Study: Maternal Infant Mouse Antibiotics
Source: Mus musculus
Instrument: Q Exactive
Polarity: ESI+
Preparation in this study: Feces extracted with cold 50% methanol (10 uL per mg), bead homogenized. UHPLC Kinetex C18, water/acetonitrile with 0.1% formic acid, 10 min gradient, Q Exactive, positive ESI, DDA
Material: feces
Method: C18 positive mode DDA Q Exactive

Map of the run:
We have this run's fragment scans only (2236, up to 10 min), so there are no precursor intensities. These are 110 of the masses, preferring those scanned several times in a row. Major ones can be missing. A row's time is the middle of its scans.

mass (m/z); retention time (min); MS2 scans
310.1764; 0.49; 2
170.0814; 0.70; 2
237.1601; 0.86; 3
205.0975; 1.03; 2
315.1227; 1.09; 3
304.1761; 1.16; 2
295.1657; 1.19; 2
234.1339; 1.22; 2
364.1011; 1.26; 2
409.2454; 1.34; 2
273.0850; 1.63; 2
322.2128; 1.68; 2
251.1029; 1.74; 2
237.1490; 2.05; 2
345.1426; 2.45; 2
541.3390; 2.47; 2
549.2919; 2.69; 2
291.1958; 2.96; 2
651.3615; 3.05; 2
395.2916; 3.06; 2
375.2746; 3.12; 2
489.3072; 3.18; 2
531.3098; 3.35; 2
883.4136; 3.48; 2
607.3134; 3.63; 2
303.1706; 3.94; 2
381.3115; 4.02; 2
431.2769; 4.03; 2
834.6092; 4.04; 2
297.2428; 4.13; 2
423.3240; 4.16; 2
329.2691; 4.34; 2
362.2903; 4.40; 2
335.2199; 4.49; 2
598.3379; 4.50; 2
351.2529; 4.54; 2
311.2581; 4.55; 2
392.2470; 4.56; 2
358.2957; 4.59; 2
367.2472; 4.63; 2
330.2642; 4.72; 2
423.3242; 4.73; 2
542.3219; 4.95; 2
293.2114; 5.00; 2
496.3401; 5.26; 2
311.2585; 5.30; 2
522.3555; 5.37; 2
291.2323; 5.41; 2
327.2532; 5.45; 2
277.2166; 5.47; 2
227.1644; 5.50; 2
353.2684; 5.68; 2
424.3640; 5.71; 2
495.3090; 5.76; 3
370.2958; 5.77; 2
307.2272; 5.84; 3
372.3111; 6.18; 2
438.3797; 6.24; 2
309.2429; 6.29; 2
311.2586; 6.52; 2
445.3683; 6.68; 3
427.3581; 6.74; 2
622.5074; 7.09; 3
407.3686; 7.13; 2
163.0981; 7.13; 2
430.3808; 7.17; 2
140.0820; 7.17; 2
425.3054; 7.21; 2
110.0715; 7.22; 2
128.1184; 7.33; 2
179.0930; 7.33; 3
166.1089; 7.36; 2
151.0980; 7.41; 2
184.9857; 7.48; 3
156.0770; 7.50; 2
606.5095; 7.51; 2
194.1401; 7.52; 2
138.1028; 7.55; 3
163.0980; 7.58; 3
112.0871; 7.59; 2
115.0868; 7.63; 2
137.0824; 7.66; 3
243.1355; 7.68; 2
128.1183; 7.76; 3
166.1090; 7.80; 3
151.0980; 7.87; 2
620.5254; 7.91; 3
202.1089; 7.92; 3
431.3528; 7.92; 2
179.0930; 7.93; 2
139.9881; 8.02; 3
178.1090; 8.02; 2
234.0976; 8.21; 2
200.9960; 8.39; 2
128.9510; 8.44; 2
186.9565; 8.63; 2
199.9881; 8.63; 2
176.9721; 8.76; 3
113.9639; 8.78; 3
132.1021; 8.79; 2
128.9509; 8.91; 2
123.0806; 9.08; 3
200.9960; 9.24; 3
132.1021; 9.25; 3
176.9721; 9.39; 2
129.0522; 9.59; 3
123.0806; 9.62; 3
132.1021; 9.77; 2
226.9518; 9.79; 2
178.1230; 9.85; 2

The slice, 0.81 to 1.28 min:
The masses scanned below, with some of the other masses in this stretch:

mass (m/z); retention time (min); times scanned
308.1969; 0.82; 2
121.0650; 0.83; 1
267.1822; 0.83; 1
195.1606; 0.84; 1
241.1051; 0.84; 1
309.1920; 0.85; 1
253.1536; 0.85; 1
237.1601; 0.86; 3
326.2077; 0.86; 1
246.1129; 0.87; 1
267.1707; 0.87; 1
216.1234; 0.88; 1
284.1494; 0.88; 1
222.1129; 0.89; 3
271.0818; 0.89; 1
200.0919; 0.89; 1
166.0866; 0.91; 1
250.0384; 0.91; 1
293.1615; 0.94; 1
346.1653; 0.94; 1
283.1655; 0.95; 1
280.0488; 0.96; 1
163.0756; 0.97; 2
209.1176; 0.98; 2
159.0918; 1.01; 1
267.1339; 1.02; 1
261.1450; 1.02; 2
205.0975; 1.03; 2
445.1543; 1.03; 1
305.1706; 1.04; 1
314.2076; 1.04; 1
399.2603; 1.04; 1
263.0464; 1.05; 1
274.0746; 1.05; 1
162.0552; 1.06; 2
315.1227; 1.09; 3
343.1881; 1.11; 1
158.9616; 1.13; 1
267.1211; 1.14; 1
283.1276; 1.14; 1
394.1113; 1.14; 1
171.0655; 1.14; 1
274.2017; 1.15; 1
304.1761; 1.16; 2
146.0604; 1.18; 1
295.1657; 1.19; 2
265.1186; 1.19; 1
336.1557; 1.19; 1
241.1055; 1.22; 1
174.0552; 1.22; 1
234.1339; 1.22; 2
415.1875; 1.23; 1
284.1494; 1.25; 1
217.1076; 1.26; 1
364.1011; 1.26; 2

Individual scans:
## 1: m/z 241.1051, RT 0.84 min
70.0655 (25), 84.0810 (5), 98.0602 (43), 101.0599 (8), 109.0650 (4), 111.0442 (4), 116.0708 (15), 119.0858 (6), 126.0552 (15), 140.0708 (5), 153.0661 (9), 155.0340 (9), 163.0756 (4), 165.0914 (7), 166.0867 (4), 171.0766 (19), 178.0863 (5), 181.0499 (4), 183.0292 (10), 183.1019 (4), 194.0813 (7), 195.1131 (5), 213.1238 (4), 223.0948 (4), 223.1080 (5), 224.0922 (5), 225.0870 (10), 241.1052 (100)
Low-mass fragments fit 171.0766 C7H11N2O3+, 166.0867 C9H12NO2+, 116.0708 C5H10NO2+, 101.0599 C5H9O2+, 98.0602 C5H8NO+, 84.0810 C5H10N+, 70.0655 C4H8N+. Candidate ion formulas, none certain: C8H13N6O3+, score 0.28. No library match.

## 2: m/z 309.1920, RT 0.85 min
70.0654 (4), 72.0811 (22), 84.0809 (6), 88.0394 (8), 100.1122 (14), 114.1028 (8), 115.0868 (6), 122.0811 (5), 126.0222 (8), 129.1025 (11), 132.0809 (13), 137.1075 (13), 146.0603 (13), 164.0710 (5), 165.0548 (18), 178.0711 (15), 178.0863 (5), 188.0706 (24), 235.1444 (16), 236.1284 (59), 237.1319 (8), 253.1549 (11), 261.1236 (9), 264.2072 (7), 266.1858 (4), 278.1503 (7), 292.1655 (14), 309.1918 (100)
Precursor loses NH3 to 292.1655, CH5N to 278.1503. Candidate ion formulas, none certain: C15H25N4O3+, score 0.86. If right, neutral C15H24N4O3, [M+H]+. If C15H25N4O3+: assigned ions: 292.1655 C15H22N3O3+, 278.1503 C14H20N3O3+, 266.1858 C14H24N3O2+, 253.1549 C13H21N2O3+, 236.1284 C13H18NO3+, 235.1444 C13H19N2O2+, 178.0863 C10H12NO2+, 165.0548 C9H9O3+, 164.0710 C9H10NO2+, 146.0603 C9H8NO+, 137.1075 C8H13N2+, 132.0809 C9H10N+, 129.1025 C6H13N2O+, 122.0811 C4H12NO3+, 115.0868 C5H11N2O+, 114.1028 C5H12N3+, 100.1122 C6H14N+, 88.0394 C3H6NO2+, 84.0809 C5H10N+, 72.0811 C4H10N+, 70.0654 C4H8N+. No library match.

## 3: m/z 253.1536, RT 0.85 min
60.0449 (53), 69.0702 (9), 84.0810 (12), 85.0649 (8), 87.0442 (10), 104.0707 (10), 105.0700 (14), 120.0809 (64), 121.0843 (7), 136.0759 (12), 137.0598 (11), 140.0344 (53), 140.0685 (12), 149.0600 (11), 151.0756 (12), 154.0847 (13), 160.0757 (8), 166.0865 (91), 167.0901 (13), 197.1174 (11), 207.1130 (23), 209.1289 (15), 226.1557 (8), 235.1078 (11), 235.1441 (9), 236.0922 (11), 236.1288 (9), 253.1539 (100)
Ion C11H22N2NaO3+, likely [M+Na]+ of C11H22N2O3; structure open. Confidence 0.92. Class: Carboxylic acids and derivatives.
Assigned peaks:
253.1539 = precursor
197.1174 = C11H17O3+
166.0865 = C9H12NO2+
154.0847 = C6H13NNaO2+ (loss of C5H9NO)
151.0756 = C9H11O2+
140.0685 = C5H11NNaO2+
137.0598 = C8H9O2+
136.0759 = C8H10NO+
120.0809 = C8H10N+
105.0700 = C8H9+
104.0707 = C4H10NO2+
87.0442 = C4H7O2+
85.0649 = C5H9O+
84.0810 = C5H10N+
69.0702 = C5H9+
60.0449 = C2H6NO+
Candidates for C11H22N2O3 [M+Na]+, with the chance of each:
ValylIsoleucine, CCC(C)C(NC(=O)C(N)C(C)C)C(=O)O, p=0.05
Valylleucine, CC(C)CC(NC(=O)C(N)C(C)C)C(=O)O, p=0.04
H-Ile-Val-OH, CCC(C)C(N)C(=O)NC(C(=O)O)C(C)C, p=0.03
Leucylvaline, CC(C)CC(N)C(=O)NC(C(=O)O)C(C)C, p=0.03
other, p=0.85

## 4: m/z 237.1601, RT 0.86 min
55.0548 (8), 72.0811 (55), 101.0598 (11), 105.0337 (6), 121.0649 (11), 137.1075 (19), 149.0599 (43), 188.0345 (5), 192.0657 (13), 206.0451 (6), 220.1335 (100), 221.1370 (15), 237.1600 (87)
Ion C13H21N2O2+, likely [M+H]+ of C13H20N2O2; structure open. Confidence 0.82.
Assigned peaks:
237.1600 = precursor
220.1335 = C13H18NO2+ (loss of NH3)
149.0599 = C9H9O2+ (loss of C4H12N2)
137.1075 = C8H13N2+
121.0649 = C8H9O+
105.0337 = C7H5O+
101.0598 = C5H9O2+
72.0811 = C4H10N+
55.0548 = C4H7+
Candidates for C13H20N2O2 [M+H]+, with the chance of each:
N-(4-aminobutyl)-3-(4-hydroxyphenyl)propanimidic acid, NCCCCNC(=O)CCc1ccc(O)cc1, p=0.23
N-(4-aminobutyl)-3-(2-hydroxyphenyl)propanamide, NCCCCNC(=O)CCc1ccccc1O, p=0.12
other, p=0.65

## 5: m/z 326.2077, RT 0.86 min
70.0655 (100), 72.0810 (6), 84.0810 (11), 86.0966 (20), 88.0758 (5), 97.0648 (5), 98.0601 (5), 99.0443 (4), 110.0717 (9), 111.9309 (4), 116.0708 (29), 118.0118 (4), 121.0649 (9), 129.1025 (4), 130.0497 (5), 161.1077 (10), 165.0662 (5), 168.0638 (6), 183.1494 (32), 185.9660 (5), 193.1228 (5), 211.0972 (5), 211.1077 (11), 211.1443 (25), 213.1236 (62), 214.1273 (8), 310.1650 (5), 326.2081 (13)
[M+H]+ of C16H27N3O4; a weak lead is Ile-Pro-Pro, CCC(C)C(N)C(=O)N1CCCC1C(=O)N1CCCC1C(=O)O or something close to it. Confidence 0.54. Class: Polypeptides.
Assigned peaks:
326.2081 = precursor
213.1236 = C10H17N2O3+
211.1443 = C11H19N2O2+
211.1077 = C10H15N2O3+
211.0972 = C11H15O4+
193.1228 = C12H17O2+
183.1494 = C10H19N2O+
165.0662 = C8H9N2O2+
161.1077 = C10H13N2+
130.0497 = C5H8NO3+
129.1025 = C6H13N2O+
121.0649 = C8H9O+
116.0708 = C5H10NO2+
110.0717 = C5H8N3+
99.0443 = C5H7O2+
98.0601 = C5H8NO+
97.0648 = C6H9O+
88.0758 = C4H10NO+
86.0966 = C5H12N+
84.0810 = C5H10N+
72.0810 = C4H10N+
70.0655 = C4H8N+

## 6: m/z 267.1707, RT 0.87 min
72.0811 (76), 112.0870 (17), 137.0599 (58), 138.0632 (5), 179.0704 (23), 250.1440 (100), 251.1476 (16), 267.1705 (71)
[M+H]+ of C14H22N2O3, probably COc1cc(CCC(=O)NCCCCN)ccc1O. Confidence 0.76. Class: Phenols.
Assigned peaks:
267.1705 = precursor
250.1440 = C14H20NO3+ (loss of NH3)
179.0704 = C10H11O3+ from *C(=O)CCc1ccc(O)c(OC)c1
137.0599 = C8H9O2+ from *Cc1ccc(O)c(OC)c1
72.0811 = C4H10N+ from *CCCCN
Candidates for C14H22N2O3 [M+H]+, with the chance of each:
COc1cc(CCC(=O)NCCCCN)ccc1O, p=0.76
other, p=0.24

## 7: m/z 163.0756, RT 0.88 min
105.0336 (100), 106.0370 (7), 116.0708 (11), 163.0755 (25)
Composition C10H11O2+; not identified further. May be an in-source fragment. Confidence 1.00.
Assigned peaks:
163.0755 = precursor
105.0336 = C7H5O+ (loss of C3H6O)

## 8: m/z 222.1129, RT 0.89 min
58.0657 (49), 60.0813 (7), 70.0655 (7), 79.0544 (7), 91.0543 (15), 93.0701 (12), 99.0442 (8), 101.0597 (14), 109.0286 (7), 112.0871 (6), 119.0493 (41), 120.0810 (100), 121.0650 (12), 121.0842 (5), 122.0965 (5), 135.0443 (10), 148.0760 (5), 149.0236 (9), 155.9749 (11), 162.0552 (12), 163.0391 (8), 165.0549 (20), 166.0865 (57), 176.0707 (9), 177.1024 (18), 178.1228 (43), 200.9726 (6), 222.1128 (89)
Composition C12H16NO3+; not identified further. Confidence 1.00.
Assigned peaks:
222.1128 = precursor
178.1228 = C11H16NO+ (loss of CO2)
176.0707 = C10H10NO2+ (loss of C2H6O)
166.0865 = C9H12NO2+ (loss of C3H4O)
165.0549 = C9H9O3+ (loss of C3H7N)
163.0391 = C9H7O3+ (loss of C3H9N)
162.0552 = C9H8NO2+ (loss of C3H8O)
149.0236 = C8H5O3+ (loss of C4H11N)
148.0760 = C9H10NO+ (loss of C3H6O2)
135.0443 = C8H7O2+ (loss of C4H9NO)
122.0965 = C8H12N+
121.0650 = C8H9O+
120.0810 = C8H10N+
119.0493 = C8H7O+
109.0286 = C6H5O2+
101.0597 = C5H9O2+
99.0442 = C5H7O2+
93.0701 = C7H9+
91.0543 = C7H7+
79.0544 = C6H7+
70.0655 = C4H8N+
60.0813 = C3H10N+
58.0657 = C3H8N+

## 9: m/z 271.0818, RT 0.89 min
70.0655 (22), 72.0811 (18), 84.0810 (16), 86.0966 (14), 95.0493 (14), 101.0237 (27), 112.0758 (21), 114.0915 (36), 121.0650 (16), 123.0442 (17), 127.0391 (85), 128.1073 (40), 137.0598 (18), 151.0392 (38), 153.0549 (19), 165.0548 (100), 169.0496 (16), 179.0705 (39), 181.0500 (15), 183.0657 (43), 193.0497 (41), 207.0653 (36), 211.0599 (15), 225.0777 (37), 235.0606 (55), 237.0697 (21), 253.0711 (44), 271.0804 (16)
Precursor loses H2O to 253.0711, 2 H2O to 235.0606, C2H4O2 to 211.0599, CH2O2 + H2O to 207.0653. Low-mass fragments fit 169.0496 C8H9O4+, 153.0549 C8H9O3+, 127.0391 C6H7O3+, 123.0442 C7H7O2+, 121.0650 C8H9O+, 112.0758 C6H10NO+, 101.0237 C4H5O3+, 95.0493 C6H7O+, 84.0810 C5H10N+, 70.0655 C4H8N+. Formula: undetermined. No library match.

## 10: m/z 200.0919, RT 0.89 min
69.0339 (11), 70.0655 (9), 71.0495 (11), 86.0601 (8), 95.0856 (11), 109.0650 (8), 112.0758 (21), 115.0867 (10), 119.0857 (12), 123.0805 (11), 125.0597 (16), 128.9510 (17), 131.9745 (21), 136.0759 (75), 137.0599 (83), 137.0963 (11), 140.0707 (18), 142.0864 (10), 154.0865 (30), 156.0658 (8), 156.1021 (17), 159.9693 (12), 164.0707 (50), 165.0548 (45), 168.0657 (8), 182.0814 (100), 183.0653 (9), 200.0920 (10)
Ion C9H14NO4+, likely [M+H]+ of C9H13NO4; structure open. Confidence 0.74.
Assigned peaks:
200.0920 = precursor
183.0653 = C9H11O4+ (loss of NH3)
182.0814 = C9H12NO3+ (loss of H2O)
168.0657 = C8H10NO3+ (loss of CH4O)
165.0548 = C9H9O3+ (loss of H2O + NH3)
164.0707 = C9H10NO2+ (loss of 2 H2O)
156.1021 = C8H14NO2+ (loss of CO2)
156.0658 = C7H10NO3+ (loss of C2H4O)
154.0865 = C8H12NO2+ (loss of CH2O2)
142.0864 = C7H12NO2+ (loss of C2H2O2)
140.0707 = C7H10NO2+ (loss of C2H4O2)
137.0599 = C8H9O2+ (loss of CH5NO2)
136.0759 = C8H10NO+ (loss of CH2O2 + H2O)
125.0597 = C7H9O2+ (loss of C2H5NO2)
123.0805 = C8H11O+ (loss of CH3NO3)
112.0758 = C6H10NO+ (loss of C3H4O3)
109.0650 = C7H9O+ (loss of C2H5NO3)
95.0856 = C7H11+
86.0601 = C4H8NO+
71.0495 = C4H7O+
70.0655 = C4H8N+
69.0339 = C4H5O+

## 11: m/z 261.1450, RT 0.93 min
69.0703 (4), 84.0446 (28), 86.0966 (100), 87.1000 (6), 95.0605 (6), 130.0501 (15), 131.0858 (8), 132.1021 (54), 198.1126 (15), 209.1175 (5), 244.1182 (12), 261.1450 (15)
Formula C11H20N2O5, ion [M+H]+. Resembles gamma-Glutamylleucine (CC(C)CC(NC(=O)CCC(N)C(=O)O)C(=O)O) but not peak for peak; possibly an isomer.
Assigned peaks:
261.1450 = precursor
244.1182 = C11H18NO5+ (loss of NH3)
198.1126 = C10H16NO3+ (loss of CH5NO2)
132.1021 = C6H14NO2+
130.0501 = C5H8NO3+
86.0966 = C5H12N+
84.0446 = C4H6NO+

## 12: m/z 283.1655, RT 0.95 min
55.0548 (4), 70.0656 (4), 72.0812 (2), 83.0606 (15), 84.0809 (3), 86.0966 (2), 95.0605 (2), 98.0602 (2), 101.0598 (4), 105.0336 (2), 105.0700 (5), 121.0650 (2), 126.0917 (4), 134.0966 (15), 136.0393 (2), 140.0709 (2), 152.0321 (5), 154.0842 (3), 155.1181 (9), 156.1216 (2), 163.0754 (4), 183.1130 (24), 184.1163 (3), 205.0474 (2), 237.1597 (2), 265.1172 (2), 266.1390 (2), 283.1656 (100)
Best ion formula, uncertain: C14H23N2O4+. Confidence 0.78.
Assigned peaks:
283.1656 = precursor
266.1390 = C14H20NO4+ (loss of NH3)
237.1597 = C13H21N2O2+ (loss of CH2O2)
183.1130 = C9H15N2O2+
163.0754 = C10H11O2+
155.1181 = C8H15N2O+
140.0709 = C7H10NO2+
136.0393 = C7H6NO2+
134.0966 = C9H12N+
126.0917 = C7H12NO+
121.0650 = C8H9O+
105.0700 = C8H9+
105.0336 = C7H5O+
101.0598 = C5H9O2+
98.0602 = C5H8NO+
95.0605 = C5H7N2+
86.0966 = C5H12N+
84.0809 = C5H10N+
83.0606 = C4H7N2+
72.0812 = C4H10N+
70.0656 = C4H8N+
55.0548 = C4H7+

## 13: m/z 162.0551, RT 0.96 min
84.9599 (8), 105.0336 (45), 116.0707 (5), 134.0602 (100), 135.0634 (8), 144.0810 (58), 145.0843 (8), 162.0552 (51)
Composition C9H8NO2+; not identified further. Confidence 1.00.
Assigned peaks:
162.0552 = precursor
134.0602 = C8H8NO+ (loss of CO)
105.0336 = C7H5O+ (loss of C2H3NO)

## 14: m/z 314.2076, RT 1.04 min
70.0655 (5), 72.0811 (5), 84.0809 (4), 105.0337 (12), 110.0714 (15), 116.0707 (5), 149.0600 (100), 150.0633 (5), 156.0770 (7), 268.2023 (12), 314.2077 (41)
Ion C15H28N3O4+, likely [M+H]+ of C15H27N3O4; structure open. Confidence 0.97.
Assigned peaks:
314.2077 = precursor
268.2023 = C14H26N3O2+ (loss of CH2O2)
156.0770 = C6H10N3O2+
149.0600 = C9H9O2+
116.0707 = C5H10NO2+
110.0714 = C5H8N3+
105.0337 = C7H5O+
84.0809 = C5H10N+
72.0811 = C4H10N+
70.0655 = C4H8N+
Candidates for C15H27N3O4 [M+H]+, with the chance of each:
Val-Val-Pro, CC(C)C(N)C(=O)NC(C(=O)N1CCCC1C(=O)O)C(C)C, p=0.28
other, p=0.72

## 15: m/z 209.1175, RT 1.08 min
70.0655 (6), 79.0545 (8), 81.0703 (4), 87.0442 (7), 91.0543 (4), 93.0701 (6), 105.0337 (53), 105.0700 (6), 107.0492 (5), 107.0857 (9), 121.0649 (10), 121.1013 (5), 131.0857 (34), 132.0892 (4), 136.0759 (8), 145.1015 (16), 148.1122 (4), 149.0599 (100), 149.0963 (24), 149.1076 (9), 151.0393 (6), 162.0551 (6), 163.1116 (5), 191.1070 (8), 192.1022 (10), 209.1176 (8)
Composition C12H17O3+; not identified further. Confidence 0.99.
Assigned peaks:
209.1176 = precursor
191.1070 = C12H15O2+ (loss of H2O)
163.1116 = C11H15O+ (loss of CH2O2)
151.0393 = C8H7O3+ (loss of C4H10)
149.0963 = C10H13O+ (loss of C2H4O2)
149.0599 = C9H9O2+ (loss of C3H8O)
145.1015 = C11H13+ (loss of CH2O2 + H2O)
131.0857 = C10H11+ (loss of C2H6O3)
121.0649 = C8H9O+ (loss of C4H8O2)
107.0857 = C8H11+
107.0492 = C7H7O+
105.0700 = C8H9+
105.0337 = C7H5O+
93.0701 = C7H9+
91.0543 = C7H7+
87.0442 = C4H7O2+
81.0703 = C6H9+
79.0545 = C6H7+

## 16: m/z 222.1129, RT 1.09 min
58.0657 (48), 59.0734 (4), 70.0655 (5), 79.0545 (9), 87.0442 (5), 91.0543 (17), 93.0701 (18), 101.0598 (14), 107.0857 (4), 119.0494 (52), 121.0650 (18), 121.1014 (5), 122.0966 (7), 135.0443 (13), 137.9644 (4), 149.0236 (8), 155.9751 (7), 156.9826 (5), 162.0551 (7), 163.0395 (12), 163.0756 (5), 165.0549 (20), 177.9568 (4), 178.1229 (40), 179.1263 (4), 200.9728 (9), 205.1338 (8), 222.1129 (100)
Composition C12H16NO3+; not identified further. Confidence 1.00.
Assigned peaks:
222.1129 = precursor
178.1229 = C11H16NO+ (loss of CO2)
165.0549 = C9H9O3+ (loss of C3H7N)
163.0756 = C10H11O2+ (loss of C2H5NO)
163.0395 = C9H7O3+ (loss of C3H9N)
162.0551 = C9H8NO2+ (loss of C3H8O)
149.0236 = C8H5O3+ (loss of C4H11N)
135.0443 = C8H7O2+ (loss of C4H9NO)
122.0966 = C8H12N+
121.0650 = C8H9O+
119.0494 = C8H7O+
107.0857 = C8H11+
101.0598 = C5H9O2+
93.0701 = C7H9+
91.0543 = C7H7+
87.0442 = C4H7O2+
79.0545 = C6H7+
70.0655 = C4H8N+
58.0657 = C3H8N+

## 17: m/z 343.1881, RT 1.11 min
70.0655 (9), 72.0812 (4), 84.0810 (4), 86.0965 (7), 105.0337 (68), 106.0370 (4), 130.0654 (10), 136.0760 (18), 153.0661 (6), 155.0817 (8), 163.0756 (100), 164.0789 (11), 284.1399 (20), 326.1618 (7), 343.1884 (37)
Best ion formula, uncertain: C17H23N6O2+. Confidence 0.68.
Assigned peaks:
343.1884 = precursor
326.1618 = C17H20N5O2+ (loss of NH3)
284.1399 = C16H18N3O2+ (loss of CH5N3)
163.0756 = C10H11O2+
155.0817 = C7H11N2O2+
153.0661 = C7H9N2O2+
136.0760 = C8H10NO+
130.0654 = C9H8N+
105.0337 = C7H5O+
86.0965 = C5H12N+
84.0810 = C5H10N+
72.0812 = C4H10N+
70.0655 = C4H8N+
Candidates for C17H22N6O2 [M+H]+, with the chance of each:
NC(N)=NCCCC1NC(=O)C(Cc2c[nH]c3ccccc23)NC1=O, p=0.23
other, p=0.77

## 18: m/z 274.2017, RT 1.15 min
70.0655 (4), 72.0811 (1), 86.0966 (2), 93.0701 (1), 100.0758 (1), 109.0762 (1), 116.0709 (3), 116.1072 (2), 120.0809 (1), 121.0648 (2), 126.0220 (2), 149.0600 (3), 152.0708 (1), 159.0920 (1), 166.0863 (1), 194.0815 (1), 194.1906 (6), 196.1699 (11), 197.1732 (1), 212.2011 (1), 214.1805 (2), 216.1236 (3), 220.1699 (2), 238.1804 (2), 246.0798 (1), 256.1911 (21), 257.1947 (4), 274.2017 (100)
Ion C14H28NO4+, likely [M+H]+ of C14H27NO4; structure open. Confidence 0.96.
Assigned peaks:
274.2017 = precursor
256.1911 = C14H26NO3+ (loss of H2O)
238.1804 = C14H24NO2+ (loss of 2 H2O)
220.1699 = C14H22NO+ (loss of 3 H2O)
216.1236 = C10H18NO4+ (loss of C4H10)
214.1805 = C12H24NO2+ (loss of C2H4O2)
212.2011 = C13H26NO+ (loss of CH2O3)
196.1699 = C12H22NO+ (loss of C2H6O3)
194.1906 = C13H24N+ (loss of CH4O4)
149.0600 = C9H9O2+
121.0648 = C8H9O+
120.0809 = C8H10N+
116.1072 = C6H14NO+
116.0709 = C5H10NO2+
100.0758 = C5H10NO+
93.0701 = C7H9+
86.0966 = C5H12N+
72.0811 = C4H10N+
70.0655 = C4H8N+
Candidates for C14H27NO4 [M+H]+, with the chance of each:
CC1NC(CCCCCC(O)CC(=O)O)CCC1O (in silico), p=0.12
CCCC(O)CC1CCCC(CC(O)CC(=O)O)N1 (in silico), p=0.03
other, p=0.85

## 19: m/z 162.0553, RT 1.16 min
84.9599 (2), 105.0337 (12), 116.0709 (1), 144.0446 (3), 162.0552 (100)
Composition C9H8NO2+; not identified further. Confidence 1.00.
Assigned peaks:
162.0552 = precursor
144.0446 = C9H6NO+ (loss of H2O)
105.0337 = C7H5O+ (loss of C2H3NO)

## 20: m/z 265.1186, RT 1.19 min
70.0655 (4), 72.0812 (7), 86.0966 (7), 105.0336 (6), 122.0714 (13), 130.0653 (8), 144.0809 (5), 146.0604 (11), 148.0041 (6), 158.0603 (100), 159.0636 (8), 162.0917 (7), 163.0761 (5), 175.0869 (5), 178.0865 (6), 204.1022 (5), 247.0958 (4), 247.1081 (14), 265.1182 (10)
Composition C13H17N2O4+; not identified further. Confidence 0.98.
Assigned peaks:
265.1182 = precursor
247.1081 = C13H15N2O3+ (loss of H2O)
204.1022 = C12H14NO2+ (loss of CH3NO2)
178.0865 = C10H12NO2+ (loss of C3H5NO2)
175.0869 = C10H11N2O+ (loss of C3H6O3)
163.0761 = C10H11O2+
162.0917 = C10H12NO+
158.0603 = C10H8NO+
146.0604 = C9H8NO+
144.0809 = C10H10N+
130.0653 = C9H8N+
105.0336 = C7H5O+
86.0966 = C5H12N+
72.0812 = C4H10N+
70.0655 = C4H8N+

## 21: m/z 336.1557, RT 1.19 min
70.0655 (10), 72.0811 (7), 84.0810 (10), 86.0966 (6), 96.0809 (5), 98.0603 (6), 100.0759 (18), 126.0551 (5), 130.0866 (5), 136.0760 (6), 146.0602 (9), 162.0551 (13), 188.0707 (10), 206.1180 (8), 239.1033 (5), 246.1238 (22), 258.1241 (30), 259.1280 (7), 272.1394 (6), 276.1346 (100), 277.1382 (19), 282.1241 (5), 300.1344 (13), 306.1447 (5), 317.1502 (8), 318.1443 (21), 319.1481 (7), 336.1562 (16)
Composition C16H22N3O5+; not identified further. Confidence 0.93.
Assigned peaks:
336.1562 = precursor
318.1443 = C16H20N3O4+ (loss of H2O)
306.1447 = C15H20N3O4+ (loss of CH2O)
300.1344 = C16H18N3O3+ (loss of 2 H2O)
282.1241 = C16H16N3O2+ (loss of 3 H2O)
276.1346 = C14H18N3O3+ (loss of C2H4O2)
272.1394 = C15H18N3O2+ (loss of CH2O2 + H2O)
258.1241 = C14H16N3O2+ (loss of C2H6O3)
246.1238 = C13H16N3O2+ (loss of C3H6O3)
239.1033 = C11H15N2O4+ (loss of C5H7NO)
206.1180 = C12H16NO2+
188.0707 = C11H10NO2+
162.0551 = C9H8NO2+
146.0602 = C9H8NO+
136.0760 = C8H10NO+
130.0866 = C6H12NO2+
126.0551 = C6H8NO2+
100.0759 = C5H10NO+
98.0603 = C5H8NO+
96.0809 = C6H10N+
86.0966 = C5H12N+
84.0810 = C5H10N+
72.0811 = C4H10N+
70.0655 = C4H8N+

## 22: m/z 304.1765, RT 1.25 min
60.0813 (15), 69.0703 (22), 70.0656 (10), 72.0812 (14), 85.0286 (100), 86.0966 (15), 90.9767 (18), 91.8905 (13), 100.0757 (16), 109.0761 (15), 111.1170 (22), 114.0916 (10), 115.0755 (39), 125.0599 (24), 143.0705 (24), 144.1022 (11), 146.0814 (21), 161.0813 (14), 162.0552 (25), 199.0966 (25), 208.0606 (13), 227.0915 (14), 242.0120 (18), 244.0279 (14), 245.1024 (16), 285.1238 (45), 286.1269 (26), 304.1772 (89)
Fragments are those of a acylcarnitine. Mass fits CAR 7:1;O2, C14H25NO6, as [M+H]+.
Assigned peaks:
304.1772 = precursor
245.1024 = C11H17O6+ (loss of C3H9N)
227.0915 = C11H15O5+
199.0966 = C10H15O4+
162.0552 = C9H8NO2+
161.0813 = C7H13O4+
146.0814 = C6H12NO3+
144.1022 = C7H14NO2+
143.0705 = C7H11O3+
125.0599 = C7H9O2+
115.0755 = C6H11O2+
114.0916 = C6H12NO+
111.1170 = C8H15+
100.0757 = C5H10NO+
86.0966 = C5H12N+
85.0286 = C4H5O2+
72.0812 = C4H10N+
70.0656 = C4H8N+
69.0703 = C5H9+
60.0813 = C3H10N+

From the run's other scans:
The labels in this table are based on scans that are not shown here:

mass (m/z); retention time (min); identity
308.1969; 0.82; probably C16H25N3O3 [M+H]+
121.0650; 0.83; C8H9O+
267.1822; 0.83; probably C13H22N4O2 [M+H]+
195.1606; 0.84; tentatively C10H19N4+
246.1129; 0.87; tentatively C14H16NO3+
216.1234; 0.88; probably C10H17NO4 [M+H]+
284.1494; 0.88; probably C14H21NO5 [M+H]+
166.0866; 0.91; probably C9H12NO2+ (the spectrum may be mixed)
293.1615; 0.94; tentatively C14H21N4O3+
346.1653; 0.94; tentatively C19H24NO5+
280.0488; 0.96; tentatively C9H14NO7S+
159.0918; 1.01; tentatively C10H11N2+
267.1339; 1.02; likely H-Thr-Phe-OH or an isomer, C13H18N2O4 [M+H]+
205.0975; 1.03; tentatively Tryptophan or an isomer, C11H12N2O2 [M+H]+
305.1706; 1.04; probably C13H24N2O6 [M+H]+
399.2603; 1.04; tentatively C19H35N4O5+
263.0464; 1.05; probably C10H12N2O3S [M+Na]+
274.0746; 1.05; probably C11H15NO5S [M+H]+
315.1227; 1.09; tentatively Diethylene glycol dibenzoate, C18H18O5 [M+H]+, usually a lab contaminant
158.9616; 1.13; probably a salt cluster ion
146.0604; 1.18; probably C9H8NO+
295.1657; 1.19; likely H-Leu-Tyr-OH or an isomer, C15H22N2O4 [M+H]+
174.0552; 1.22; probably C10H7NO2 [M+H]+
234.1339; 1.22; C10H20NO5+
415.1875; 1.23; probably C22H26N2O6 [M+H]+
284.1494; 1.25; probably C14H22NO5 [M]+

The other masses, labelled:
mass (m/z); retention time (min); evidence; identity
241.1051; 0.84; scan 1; unassigned
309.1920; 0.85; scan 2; unassigned
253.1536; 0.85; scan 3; probably C11H22N2O3 [M+Na]+
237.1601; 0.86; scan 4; probably C13H20N2O2 [M+H]+
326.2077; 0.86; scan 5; tentatively Ile-Pro-Pro or an isomer, C16H27N3O4 [M+H]+
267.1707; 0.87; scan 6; likely COc1cc(CCC(=O)NCCCCN)ccc1O, C14H22N2O3 [M+H]+
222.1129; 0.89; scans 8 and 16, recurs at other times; C12H16NO3+ (perhaps background, or a peak's tail)
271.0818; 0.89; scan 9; unassigned
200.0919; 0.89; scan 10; probably C9H13NO4 [M+H]+
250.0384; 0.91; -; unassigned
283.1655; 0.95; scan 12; tentatively C14H23N2O4+
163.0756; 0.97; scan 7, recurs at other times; C10H11O2+ (perhaps background, or a peak's tail)
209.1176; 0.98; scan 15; C12H17O3+
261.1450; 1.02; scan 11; tentatively gamma-Glutamylleucine or an isomer, C11H20N2O5 [M+H]+
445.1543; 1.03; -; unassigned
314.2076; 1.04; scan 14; probably C15H27N3O4 [M+H]+
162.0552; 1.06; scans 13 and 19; C9H8NO2+
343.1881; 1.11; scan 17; tentatively C17H23N6O2+
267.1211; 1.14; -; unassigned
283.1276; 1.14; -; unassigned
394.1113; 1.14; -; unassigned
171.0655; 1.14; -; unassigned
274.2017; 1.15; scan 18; probably C14H27NO4 [M+H]+
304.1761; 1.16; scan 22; CAR 7:1;O2, C14H25NO6 [M+H]+
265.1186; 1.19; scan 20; C13H17N2O4+
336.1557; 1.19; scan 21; C16H22N3O5+
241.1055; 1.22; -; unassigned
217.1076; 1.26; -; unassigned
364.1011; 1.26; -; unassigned